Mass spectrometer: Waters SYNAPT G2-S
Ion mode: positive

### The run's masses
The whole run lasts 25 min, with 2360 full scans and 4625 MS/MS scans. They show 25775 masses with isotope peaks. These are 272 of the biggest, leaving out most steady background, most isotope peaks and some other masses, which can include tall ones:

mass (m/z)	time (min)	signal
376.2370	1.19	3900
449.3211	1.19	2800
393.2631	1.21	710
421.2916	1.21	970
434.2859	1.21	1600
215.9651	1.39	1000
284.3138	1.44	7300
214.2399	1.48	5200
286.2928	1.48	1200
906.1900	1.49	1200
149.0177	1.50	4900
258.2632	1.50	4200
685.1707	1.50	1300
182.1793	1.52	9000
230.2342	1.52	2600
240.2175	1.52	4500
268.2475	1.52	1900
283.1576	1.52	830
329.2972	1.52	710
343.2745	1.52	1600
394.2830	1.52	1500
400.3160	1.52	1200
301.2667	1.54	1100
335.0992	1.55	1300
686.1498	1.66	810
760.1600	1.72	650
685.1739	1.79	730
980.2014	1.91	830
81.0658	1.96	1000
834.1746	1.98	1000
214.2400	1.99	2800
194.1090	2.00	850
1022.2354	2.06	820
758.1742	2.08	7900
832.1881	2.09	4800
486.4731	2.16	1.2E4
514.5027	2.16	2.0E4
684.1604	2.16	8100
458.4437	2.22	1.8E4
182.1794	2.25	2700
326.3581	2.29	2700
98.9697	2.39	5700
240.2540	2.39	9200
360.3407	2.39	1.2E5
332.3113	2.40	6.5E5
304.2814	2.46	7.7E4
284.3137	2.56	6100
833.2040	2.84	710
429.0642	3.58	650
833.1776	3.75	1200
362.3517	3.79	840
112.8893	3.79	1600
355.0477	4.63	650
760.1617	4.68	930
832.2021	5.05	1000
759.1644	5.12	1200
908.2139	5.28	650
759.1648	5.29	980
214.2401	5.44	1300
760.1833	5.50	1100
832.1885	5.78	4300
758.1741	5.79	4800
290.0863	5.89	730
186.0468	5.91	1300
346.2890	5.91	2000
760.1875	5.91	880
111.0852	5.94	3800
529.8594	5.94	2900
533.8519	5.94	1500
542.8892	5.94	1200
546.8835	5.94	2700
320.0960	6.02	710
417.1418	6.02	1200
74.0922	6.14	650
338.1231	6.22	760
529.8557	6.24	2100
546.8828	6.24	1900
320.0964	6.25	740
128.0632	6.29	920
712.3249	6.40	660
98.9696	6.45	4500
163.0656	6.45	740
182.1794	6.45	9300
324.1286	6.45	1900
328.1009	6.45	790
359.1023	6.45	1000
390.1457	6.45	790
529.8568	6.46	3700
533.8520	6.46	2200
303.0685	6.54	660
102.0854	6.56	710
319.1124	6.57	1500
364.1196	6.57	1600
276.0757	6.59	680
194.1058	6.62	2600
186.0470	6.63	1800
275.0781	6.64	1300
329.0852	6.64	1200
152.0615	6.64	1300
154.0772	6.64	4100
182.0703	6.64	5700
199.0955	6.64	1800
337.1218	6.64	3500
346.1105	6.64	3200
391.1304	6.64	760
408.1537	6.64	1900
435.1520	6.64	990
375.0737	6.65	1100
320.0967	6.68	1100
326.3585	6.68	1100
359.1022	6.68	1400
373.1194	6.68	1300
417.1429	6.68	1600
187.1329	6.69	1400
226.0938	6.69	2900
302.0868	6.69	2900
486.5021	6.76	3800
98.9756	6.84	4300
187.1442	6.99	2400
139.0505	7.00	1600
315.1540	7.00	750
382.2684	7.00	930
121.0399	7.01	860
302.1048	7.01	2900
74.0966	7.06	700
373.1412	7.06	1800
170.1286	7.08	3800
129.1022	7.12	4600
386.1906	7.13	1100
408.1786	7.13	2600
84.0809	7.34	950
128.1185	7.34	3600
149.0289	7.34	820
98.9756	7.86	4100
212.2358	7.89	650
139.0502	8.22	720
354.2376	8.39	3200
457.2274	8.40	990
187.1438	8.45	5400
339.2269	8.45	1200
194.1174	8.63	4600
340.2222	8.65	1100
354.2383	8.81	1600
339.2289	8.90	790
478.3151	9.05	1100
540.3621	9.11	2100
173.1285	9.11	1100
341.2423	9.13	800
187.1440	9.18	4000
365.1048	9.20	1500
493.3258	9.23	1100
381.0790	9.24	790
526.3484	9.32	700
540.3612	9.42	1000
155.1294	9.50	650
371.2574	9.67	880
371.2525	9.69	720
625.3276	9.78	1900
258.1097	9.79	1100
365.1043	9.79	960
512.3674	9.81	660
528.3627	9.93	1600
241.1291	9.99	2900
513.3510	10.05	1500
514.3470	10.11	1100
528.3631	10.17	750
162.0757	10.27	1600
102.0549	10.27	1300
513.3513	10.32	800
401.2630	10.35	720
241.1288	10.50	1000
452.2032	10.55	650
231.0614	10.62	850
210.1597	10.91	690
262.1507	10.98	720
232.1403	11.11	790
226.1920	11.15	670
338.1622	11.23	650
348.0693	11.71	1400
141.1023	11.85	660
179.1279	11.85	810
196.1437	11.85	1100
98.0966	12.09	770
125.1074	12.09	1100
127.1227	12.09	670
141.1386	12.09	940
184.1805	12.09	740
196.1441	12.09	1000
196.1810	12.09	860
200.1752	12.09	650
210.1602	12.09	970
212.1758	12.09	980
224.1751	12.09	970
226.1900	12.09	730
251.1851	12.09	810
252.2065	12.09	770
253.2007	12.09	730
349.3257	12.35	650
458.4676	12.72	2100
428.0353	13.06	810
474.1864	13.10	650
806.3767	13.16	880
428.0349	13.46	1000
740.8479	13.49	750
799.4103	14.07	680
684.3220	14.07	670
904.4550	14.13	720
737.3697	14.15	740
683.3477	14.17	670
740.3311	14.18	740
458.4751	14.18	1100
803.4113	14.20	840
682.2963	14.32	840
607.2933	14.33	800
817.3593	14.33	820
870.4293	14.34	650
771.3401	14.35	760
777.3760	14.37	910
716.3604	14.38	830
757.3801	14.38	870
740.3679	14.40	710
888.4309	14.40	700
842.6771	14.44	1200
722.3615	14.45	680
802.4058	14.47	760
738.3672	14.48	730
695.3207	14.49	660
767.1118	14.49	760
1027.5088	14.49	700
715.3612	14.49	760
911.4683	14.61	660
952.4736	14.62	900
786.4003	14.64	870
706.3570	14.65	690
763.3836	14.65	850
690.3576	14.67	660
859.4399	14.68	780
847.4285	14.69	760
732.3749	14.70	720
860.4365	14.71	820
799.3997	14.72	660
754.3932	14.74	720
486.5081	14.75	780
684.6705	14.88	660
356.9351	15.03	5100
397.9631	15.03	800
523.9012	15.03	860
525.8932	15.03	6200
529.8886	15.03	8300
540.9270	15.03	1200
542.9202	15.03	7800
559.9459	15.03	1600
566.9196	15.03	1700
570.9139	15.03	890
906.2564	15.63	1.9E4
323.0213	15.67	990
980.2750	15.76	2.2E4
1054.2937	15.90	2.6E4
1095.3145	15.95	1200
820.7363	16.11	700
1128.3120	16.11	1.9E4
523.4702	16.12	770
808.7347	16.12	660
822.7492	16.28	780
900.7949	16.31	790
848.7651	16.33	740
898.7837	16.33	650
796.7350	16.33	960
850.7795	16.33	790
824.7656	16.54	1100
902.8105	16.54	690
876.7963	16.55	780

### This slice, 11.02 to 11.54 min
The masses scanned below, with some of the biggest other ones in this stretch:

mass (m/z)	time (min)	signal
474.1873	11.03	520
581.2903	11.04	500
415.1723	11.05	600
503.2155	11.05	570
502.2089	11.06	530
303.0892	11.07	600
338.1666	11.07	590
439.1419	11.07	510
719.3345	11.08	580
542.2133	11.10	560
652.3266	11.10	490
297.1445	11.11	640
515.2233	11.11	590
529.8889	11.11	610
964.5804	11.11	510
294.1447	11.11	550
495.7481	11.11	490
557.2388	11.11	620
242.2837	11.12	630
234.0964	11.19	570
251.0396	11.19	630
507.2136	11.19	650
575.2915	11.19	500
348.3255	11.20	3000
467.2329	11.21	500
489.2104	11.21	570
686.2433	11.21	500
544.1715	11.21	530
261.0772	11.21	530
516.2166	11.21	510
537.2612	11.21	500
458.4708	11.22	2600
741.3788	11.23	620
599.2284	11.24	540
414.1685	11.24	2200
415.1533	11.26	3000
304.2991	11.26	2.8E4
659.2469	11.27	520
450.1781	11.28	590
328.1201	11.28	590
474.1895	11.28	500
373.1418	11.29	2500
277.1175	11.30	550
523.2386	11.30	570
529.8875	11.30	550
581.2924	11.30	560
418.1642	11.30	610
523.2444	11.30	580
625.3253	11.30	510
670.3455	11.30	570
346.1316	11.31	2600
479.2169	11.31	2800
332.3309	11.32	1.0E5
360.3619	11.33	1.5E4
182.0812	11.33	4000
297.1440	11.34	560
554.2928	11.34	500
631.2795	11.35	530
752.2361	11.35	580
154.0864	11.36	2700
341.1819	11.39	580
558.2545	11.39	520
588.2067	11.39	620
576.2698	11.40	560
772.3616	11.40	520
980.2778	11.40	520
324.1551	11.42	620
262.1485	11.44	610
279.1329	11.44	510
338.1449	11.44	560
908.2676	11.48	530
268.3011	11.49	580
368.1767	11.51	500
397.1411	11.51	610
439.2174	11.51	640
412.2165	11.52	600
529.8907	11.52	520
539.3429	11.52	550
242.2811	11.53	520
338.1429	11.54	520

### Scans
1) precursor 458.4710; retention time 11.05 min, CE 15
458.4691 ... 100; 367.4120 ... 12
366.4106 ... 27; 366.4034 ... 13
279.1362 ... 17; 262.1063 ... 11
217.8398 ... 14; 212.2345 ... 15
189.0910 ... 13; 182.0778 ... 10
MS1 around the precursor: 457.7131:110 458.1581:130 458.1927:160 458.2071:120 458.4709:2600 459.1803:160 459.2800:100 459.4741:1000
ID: Tentative composition C32H60N+.

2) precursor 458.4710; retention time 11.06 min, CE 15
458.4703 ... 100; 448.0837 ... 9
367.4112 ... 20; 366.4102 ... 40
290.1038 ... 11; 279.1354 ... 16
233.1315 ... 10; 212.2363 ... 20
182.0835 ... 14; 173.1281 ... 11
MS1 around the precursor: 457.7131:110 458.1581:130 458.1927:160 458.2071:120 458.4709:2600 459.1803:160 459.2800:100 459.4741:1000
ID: Likely formula C32H60N ([M]+, ion C32H60N+).

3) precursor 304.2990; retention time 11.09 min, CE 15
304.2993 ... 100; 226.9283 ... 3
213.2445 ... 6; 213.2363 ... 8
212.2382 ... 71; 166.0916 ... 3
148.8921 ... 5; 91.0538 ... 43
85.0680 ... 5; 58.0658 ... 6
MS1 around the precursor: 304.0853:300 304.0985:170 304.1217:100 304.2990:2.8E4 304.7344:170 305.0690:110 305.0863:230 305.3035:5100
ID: Tentatively Benzododecinium, CCCCCCCCCCCC[N+](C)(C)Cc1ccccc1 or a related isomer (C21H38N, [M]+). (p = 0.62). Class: Benzene and substituted derivatives.
Fragment ions: 58.0658 C3H8N+; 91.0538 C7H7+; 212.2382 C14H30N+; 304.2993 precursor

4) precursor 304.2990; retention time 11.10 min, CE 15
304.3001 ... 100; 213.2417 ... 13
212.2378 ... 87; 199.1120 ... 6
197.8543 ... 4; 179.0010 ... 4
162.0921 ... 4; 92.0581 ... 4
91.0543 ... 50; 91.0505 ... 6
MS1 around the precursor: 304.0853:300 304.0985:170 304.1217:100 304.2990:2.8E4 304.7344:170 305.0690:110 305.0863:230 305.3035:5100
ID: Tentatively Benzododecinium, CCCCCCCCCCCC[N+](C)(C)Cc1ccccc1 or a related isomer (C21H38N, [M]+). (p = 0.58). Class: Benzene and substituted derivatives. This scan alone may not settle the call.
Fragment ions: 91.0543 C7H7+; 212.2378 C14H30N+; 304.3001 precursor

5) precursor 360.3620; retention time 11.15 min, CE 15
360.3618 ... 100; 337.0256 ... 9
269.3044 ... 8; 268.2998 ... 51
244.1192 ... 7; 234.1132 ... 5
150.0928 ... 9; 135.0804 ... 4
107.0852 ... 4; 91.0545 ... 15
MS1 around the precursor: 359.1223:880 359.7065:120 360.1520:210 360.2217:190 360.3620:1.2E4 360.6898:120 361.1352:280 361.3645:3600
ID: Tentatively Cetalkonium, CCCCCCCCCCCCCCCC[N+](C)(C)Cc1ccccc1 or a related isomer (C25H46N, [M]+). (p = 0.62). Class: Benzene and substituted derivatives.
Fragment ions: 91.0545 C7H7+; 107.0852 C8H11+; 268.2998 C18H38N+; 360.3618 precursor

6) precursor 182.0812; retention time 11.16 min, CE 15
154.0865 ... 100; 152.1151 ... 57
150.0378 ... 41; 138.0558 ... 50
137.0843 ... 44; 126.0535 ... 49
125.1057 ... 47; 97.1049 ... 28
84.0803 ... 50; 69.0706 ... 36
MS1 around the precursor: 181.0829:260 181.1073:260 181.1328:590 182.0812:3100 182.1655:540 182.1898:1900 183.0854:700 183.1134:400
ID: Tentative composition C9H12NO3+. (p = 0.51) The spectrum may be mixed.
Fragment ions: 69.0706 C5H9+; 84.0803 C5H10N+; 126.0535 C6H8NO2+; 138.0558 C7H8NO2+; 154.0865 C8H12NO2+

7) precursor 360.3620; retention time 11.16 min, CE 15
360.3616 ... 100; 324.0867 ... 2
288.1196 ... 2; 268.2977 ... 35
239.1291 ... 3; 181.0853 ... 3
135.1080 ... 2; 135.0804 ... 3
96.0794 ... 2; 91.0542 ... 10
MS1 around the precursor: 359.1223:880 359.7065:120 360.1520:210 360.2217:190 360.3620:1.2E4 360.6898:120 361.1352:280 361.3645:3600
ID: Tentatively Cetalkonium, CCCCCCCCCCCCCCCC[N+](C)(C)Cc1ccccc1 or a related isomer (C25H46N, [M]+). (p = 0.62). Class: Benzene and substituted derivatives.
Fragment ions: 91.0542 C7H7+; 96.0794 C6H10N+; 268.2977 C18H38N+; 360.3616 precursor

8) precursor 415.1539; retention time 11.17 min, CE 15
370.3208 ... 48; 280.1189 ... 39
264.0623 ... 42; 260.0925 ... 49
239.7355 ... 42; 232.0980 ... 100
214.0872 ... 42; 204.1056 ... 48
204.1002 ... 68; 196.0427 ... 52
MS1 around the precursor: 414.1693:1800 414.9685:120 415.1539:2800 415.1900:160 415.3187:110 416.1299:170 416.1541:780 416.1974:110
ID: No formula scored well. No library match.

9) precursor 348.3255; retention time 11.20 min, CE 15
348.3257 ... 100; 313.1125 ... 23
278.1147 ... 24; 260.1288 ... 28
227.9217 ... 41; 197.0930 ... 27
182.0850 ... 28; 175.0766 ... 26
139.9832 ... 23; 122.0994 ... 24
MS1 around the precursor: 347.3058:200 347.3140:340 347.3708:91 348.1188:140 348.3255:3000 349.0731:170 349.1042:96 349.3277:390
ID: Tentative composition C23H42NO+. The call may need more than this one scan. Much of the strong signal is not assigned to this ion.

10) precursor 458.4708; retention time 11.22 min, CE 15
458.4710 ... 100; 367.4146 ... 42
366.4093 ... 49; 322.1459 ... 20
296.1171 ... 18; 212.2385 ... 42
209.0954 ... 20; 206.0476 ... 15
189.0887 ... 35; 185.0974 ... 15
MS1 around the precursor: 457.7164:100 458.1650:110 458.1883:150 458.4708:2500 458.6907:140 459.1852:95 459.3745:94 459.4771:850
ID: Tentative composition C32H60N+. This scan alone may not settle the call. Much of the strong signal is not assigned to this ion.

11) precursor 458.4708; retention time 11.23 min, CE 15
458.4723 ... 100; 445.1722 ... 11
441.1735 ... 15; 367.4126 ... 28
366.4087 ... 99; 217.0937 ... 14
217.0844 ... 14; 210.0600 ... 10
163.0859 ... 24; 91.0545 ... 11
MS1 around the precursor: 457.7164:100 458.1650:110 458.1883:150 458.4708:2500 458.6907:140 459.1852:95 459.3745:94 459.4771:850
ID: Likely formula C32H60N ([M]+, ion C32H60N+).

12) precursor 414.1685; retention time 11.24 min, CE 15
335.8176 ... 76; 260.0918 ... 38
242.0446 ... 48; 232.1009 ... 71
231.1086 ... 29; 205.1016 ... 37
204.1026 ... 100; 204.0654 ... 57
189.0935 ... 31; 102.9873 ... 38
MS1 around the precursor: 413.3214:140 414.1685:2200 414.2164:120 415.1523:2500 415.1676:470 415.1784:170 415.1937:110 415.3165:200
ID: No formula scored well. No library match.

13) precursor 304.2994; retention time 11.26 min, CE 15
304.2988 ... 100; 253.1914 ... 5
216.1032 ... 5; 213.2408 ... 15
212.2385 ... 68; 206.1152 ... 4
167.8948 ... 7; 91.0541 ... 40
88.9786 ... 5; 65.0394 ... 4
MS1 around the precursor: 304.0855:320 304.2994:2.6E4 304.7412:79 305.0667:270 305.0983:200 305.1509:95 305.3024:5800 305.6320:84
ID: Tentatively Benzododecinium, CCCCCCCCCCCC[N+](C)(C)Cc1ccccc1 or a related isomer (C21H38N, [M]+). (p = 0.62). Class: Benzene and substituted derivatives.
Fragment ions: 65.0394 C5H5+; 91.0541 C7H7+; 212.2385 C14H30N+; 304.2988 precursor

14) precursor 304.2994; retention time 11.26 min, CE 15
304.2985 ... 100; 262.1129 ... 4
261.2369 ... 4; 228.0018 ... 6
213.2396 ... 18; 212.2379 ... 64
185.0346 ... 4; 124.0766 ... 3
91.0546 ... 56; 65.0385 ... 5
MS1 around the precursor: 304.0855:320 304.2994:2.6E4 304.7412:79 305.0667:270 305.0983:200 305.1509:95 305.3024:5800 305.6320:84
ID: Tentatively Benzododecinium, CCCCCCCCCCCC[N+](C)(C)Cc1ccccc1 or a related isomer (C21H38N, [M]+). (p = 0.58). Class: Benzene and substituted derivatives. This scan alone may not settle the call.
Fragment ions: 65.0385 C5H5+; 91.0546 C7H7+; 212.2379 C14H30N+; 304.2985 precursor

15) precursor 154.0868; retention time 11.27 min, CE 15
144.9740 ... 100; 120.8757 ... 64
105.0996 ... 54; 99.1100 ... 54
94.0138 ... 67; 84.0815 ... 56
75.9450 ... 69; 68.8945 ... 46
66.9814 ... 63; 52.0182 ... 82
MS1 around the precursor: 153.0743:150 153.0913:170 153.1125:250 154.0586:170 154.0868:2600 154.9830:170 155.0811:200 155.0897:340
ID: Tentative composition C8H12NO2+. This scan alone may not settle the call. Much of the strong signal is not assigned to this ion.

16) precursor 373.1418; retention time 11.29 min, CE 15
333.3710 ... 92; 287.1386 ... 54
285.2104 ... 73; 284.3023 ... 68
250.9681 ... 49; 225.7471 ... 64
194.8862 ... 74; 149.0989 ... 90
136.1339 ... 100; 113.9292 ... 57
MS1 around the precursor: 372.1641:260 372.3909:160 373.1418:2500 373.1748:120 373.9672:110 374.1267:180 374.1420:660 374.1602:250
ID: Neutral losses: C3H2O3 to 287.1386. No formula scored well. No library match.

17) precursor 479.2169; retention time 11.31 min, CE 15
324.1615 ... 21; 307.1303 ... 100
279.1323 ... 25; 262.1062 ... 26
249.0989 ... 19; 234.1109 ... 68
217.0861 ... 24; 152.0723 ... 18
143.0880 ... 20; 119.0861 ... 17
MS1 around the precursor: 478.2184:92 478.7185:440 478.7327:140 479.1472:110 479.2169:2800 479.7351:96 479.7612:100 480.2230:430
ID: Candidate ion formulas, none certain: C19H35N4O8S+ 0.22. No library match.

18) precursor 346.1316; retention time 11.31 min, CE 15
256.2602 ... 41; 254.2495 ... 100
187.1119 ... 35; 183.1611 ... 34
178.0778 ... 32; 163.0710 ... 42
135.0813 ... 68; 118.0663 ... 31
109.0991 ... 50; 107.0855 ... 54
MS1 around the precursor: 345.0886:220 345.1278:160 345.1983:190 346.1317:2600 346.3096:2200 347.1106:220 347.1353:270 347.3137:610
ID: No formula scored well. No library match. The spectrum may be mixed.

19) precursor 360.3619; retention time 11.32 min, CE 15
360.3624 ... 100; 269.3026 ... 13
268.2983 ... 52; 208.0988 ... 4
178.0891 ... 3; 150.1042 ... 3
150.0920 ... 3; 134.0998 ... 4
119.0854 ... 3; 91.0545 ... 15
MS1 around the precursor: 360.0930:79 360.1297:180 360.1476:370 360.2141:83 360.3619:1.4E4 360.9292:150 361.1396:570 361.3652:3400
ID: Likely Cetalkonium, CCCCCCCCCCCCCCCC[N+](C)(C)Cc1ccccc1 or a close isomer (C25H46N, [M]+). (p = 0.76).
Fragment ions: 91.0545 C7H7+; 119.0854 C9H11+; 268.2983 C18H38N+; 360.3624 precursor
Candidates for C25H46N [M]+, with the chance of each: Cetalkonium, CCCCCCCCCCCCCCCC[N+](C)(C)Cc1ccccc1 (0.38); other (0.62)

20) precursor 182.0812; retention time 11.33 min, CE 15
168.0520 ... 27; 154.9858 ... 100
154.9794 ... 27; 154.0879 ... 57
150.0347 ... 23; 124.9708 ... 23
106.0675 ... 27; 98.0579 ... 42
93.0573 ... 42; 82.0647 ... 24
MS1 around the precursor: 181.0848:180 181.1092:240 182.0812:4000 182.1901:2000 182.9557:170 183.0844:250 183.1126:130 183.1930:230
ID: Tentative composition C9H12NO3+. This scan alone may not settle the call.

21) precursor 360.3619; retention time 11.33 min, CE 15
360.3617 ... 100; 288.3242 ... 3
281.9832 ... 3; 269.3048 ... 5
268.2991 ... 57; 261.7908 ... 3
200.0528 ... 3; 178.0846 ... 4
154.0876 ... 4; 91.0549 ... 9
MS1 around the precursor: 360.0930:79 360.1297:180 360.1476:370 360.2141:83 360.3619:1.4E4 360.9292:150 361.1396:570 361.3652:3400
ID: Tentatively Cetalkonium, CCCCCCCCCCCCCCCC[N+](C)(C)Cc1ccccc1 or a related isomer (C25H46N, [M]+). (p = 0.62). Class: Benzene and substituted derivatives.
Fragment ions: 91.0549 C7H7+; 268.2991 C18H38N+; 360.3617 precursor

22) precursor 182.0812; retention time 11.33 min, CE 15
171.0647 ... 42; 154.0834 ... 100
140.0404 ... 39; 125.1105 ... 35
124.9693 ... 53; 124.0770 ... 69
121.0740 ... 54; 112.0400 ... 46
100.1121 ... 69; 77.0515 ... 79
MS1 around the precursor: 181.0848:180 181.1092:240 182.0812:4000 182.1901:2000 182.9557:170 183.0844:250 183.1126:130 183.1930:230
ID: Tentative composition C9H12NO3+. This scan alone may not settle the call. Much of the strong signal is not assigned to this ion.

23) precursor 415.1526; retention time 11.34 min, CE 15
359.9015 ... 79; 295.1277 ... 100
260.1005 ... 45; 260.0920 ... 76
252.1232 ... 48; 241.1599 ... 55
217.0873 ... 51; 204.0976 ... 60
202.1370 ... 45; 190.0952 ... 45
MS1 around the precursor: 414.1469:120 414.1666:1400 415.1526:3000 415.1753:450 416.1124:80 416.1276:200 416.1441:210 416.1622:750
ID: No formula scored well. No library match.

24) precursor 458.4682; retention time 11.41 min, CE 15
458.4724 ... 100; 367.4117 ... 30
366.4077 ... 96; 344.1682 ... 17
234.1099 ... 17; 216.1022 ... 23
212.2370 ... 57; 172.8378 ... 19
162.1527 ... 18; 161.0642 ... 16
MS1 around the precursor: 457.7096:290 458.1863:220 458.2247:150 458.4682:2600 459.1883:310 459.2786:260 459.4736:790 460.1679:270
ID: Tentative composition C32H60N+. Much of the strong signal is not assigned to this ion.

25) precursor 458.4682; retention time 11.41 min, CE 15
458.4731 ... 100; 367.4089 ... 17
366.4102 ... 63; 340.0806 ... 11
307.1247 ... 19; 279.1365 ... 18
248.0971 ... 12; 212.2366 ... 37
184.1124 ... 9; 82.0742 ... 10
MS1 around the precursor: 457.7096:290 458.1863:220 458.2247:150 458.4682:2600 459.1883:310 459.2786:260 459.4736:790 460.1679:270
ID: Likely formula C32H60N ([M]+, ion C32H60N+).

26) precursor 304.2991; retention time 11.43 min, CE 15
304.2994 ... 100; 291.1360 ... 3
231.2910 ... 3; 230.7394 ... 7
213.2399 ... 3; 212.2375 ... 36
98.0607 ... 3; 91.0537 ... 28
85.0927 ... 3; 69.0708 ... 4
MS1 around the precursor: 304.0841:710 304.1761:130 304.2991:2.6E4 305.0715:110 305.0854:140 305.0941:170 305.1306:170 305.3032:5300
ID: Tentatively Benzododecinium, CCCCCCCCCCCC[N+](C)(C)Cc1ccccc1 or a related isomer (C21H38N, [M]+). (p = 0.62). Class: Benzene and substituted derivatives.
Fragment ions: 69.0708 C5H9+; 91.0537 C7H7+; 212.2375 C14H30N+; 304.2994 precursor

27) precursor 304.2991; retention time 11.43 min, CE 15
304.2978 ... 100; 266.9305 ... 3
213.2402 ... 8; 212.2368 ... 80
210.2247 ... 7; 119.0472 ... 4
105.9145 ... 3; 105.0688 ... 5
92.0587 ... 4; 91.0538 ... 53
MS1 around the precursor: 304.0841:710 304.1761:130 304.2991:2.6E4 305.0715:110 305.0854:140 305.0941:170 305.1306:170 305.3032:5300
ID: Tentatively Benzododecinium, CCCCCCCCCCCC[N+](C)(C)Cc1ccccc1 or a related isomer (C21H38N, [M]+). (p = 0.58). Class: Benzene and substituted derivatives. This scan alone may not settle the call.
Fragment ions: 91.0538 C7H7+; 105.0688 C8H9+; 212.2368 C14H30N+; 304.2978 precursor

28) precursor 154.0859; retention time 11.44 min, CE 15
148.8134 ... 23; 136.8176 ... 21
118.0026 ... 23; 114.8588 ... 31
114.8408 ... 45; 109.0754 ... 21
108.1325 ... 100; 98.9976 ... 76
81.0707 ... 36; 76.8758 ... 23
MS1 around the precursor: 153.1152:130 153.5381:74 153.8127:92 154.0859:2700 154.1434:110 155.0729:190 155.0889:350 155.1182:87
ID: Tentative composition C8H12NO2+. This scan alone may not settle the call. Much of the strong signal is not assigned to this ion.

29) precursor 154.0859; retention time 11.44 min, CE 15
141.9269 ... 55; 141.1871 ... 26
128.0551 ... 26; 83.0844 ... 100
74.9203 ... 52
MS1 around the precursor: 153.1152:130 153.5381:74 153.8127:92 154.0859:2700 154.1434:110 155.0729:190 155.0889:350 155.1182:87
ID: Tentative composition C8H12NO2+. Much of the strong signal is not assigned to this ion.

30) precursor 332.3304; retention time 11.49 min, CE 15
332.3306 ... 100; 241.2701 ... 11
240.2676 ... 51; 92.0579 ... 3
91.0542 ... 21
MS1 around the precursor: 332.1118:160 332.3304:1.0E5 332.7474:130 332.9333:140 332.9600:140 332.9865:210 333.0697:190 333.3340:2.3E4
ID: Benzyl-dimethyl-tetradecylammonium, CCCCCCCCCCCCCC[N+](C)(C)Cc1ccccc1 or a close isomer (C23H42N, [M]+). (p = 0.90). Class: Benzene and substituted derivatives. This scan alone may not settle the call.
Fragment ions: 91.0542 C7H7+; 240.2676 C16H34N+; 332.3306 precursor

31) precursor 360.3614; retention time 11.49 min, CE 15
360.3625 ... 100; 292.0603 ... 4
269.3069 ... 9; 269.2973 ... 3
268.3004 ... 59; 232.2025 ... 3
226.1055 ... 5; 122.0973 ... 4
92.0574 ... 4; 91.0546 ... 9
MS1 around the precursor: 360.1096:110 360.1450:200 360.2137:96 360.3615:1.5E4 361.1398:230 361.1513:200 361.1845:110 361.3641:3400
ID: Tentatively Cetalkonium, CCCCCCCCCCCCCCCC[N+](C)(C)Cc1ccccc1 or a related isomer (C25H46N, [M]+). (p = 0.62). Class: Benzene and substituted derivatives.
Fragment ions: 91.0546 C7H7+; 122.0973 C8H12N+; 232.2025 C16H26N+; 268.3004 C18H38N+; 360.3625 precursor

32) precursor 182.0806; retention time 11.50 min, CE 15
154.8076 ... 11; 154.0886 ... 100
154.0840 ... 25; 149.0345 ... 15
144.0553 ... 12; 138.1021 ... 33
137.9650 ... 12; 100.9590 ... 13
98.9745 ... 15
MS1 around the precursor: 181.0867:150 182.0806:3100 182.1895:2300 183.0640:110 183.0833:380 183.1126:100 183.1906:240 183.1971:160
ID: Tentative composition C9H12NO3+. This scan alone may not settle the call.

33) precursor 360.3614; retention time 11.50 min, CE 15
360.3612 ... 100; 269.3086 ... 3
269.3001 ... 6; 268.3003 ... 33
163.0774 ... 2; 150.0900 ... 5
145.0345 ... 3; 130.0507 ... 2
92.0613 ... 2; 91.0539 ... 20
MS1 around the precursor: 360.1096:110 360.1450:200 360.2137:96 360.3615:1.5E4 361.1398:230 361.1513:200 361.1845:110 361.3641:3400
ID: Tentatively Cetalkonium, CCCCCCCCCCCCCCCC[N+](C)(C)Cc1ccccc1 or a related isomer (C25H46N, [M]+). (p = 0.62). Class: Benzene and substituted derivatives.
Fragment ions: 91.0539 C7H7+; 268.3003 C18H38N+; 360.3612 precursor

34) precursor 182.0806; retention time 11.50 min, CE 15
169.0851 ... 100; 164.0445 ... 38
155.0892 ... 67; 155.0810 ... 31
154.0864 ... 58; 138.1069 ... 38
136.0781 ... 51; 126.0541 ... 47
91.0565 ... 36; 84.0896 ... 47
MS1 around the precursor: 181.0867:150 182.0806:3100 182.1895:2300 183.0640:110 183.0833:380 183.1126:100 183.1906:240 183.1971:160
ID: Tentative composition C9H12NO3+. Much of the strong signal is not assigned to this ion.

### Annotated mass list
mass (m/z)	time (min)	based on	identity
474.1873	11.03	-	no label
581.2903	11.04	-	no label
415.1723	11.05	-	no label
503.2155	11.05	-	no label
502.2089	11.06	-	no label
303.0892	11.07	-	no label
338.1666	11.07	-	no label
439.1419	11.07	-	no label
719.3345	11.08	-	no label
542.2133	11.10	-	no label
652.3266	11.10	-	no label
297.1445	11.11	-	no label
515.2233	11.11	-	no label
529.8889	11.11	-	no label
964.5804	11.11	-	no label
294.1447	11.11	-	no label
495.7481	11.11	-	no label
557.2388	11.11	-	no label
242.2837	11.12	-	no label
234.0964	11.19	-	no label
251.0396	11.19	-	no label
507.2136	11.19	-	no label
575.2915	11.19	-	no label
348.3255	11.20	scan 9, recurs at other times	tentatively C23H42NO+ (the spectrum may be mixed) (perhaps background, or a peak's tail)
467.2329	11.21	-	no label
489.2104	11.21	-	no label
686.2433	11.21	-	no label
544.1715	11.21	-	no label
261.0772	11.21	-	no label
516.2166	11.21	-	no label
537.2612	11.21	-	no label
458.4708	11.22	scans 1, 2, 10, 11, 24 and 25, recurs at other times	probably C32H60N [M]+ (perhaps background, or a peak's tail)
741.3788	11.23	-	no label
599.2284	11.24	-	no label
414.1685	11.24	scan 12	no label
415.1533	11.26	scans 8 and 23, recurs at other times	no label (perhaps background, or a peak's tail)
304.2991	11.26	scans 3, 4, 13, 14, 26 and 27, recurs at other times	tentatively Benzododecinium or an isomer, C21H38N [M]+, usually a lab contaminant (perhaps background, or a peak's tail)
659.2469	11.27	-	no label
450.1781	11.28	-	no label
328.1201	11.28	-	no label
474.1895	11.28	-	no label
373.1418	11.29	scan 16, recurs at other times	no label (perhaps background, or a peak's tail)
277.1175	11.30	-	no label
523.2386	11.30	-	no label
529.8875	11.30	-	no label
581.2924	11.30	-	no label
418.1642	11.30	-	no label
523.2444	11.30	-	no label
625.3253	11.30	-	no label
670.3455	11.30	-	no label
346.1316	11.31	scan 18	no label
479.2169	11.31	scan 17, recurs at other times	no label (perhaps background, or a peak's tail)
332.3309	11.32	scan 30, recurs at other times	likely Benzyl-dimethyl-tetradecylammonium or an isomer, C23H42N [M]+, usually a lab contaminant (perhaps background, or a peak's tail)
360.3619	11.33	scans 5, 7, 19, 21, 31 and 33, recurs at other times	likely Cetalkonium or an isomer, C25H46N [M]+, usually a lab contaminant (perhaps background, or a peak's tail)
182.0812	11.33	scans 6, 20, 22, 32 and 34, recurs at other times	tentatively C9H12NO3+ (the spectrum may be mixed) (perhaps background, or a peak's tail)
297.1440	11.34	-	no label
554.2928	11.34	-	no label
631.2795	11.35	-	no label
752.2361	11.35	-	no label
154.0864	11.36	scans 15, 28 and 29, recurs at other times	tentatively C8H12NO2+ (the spectrum may be mixed) (perhaps background, or a peak's tail)
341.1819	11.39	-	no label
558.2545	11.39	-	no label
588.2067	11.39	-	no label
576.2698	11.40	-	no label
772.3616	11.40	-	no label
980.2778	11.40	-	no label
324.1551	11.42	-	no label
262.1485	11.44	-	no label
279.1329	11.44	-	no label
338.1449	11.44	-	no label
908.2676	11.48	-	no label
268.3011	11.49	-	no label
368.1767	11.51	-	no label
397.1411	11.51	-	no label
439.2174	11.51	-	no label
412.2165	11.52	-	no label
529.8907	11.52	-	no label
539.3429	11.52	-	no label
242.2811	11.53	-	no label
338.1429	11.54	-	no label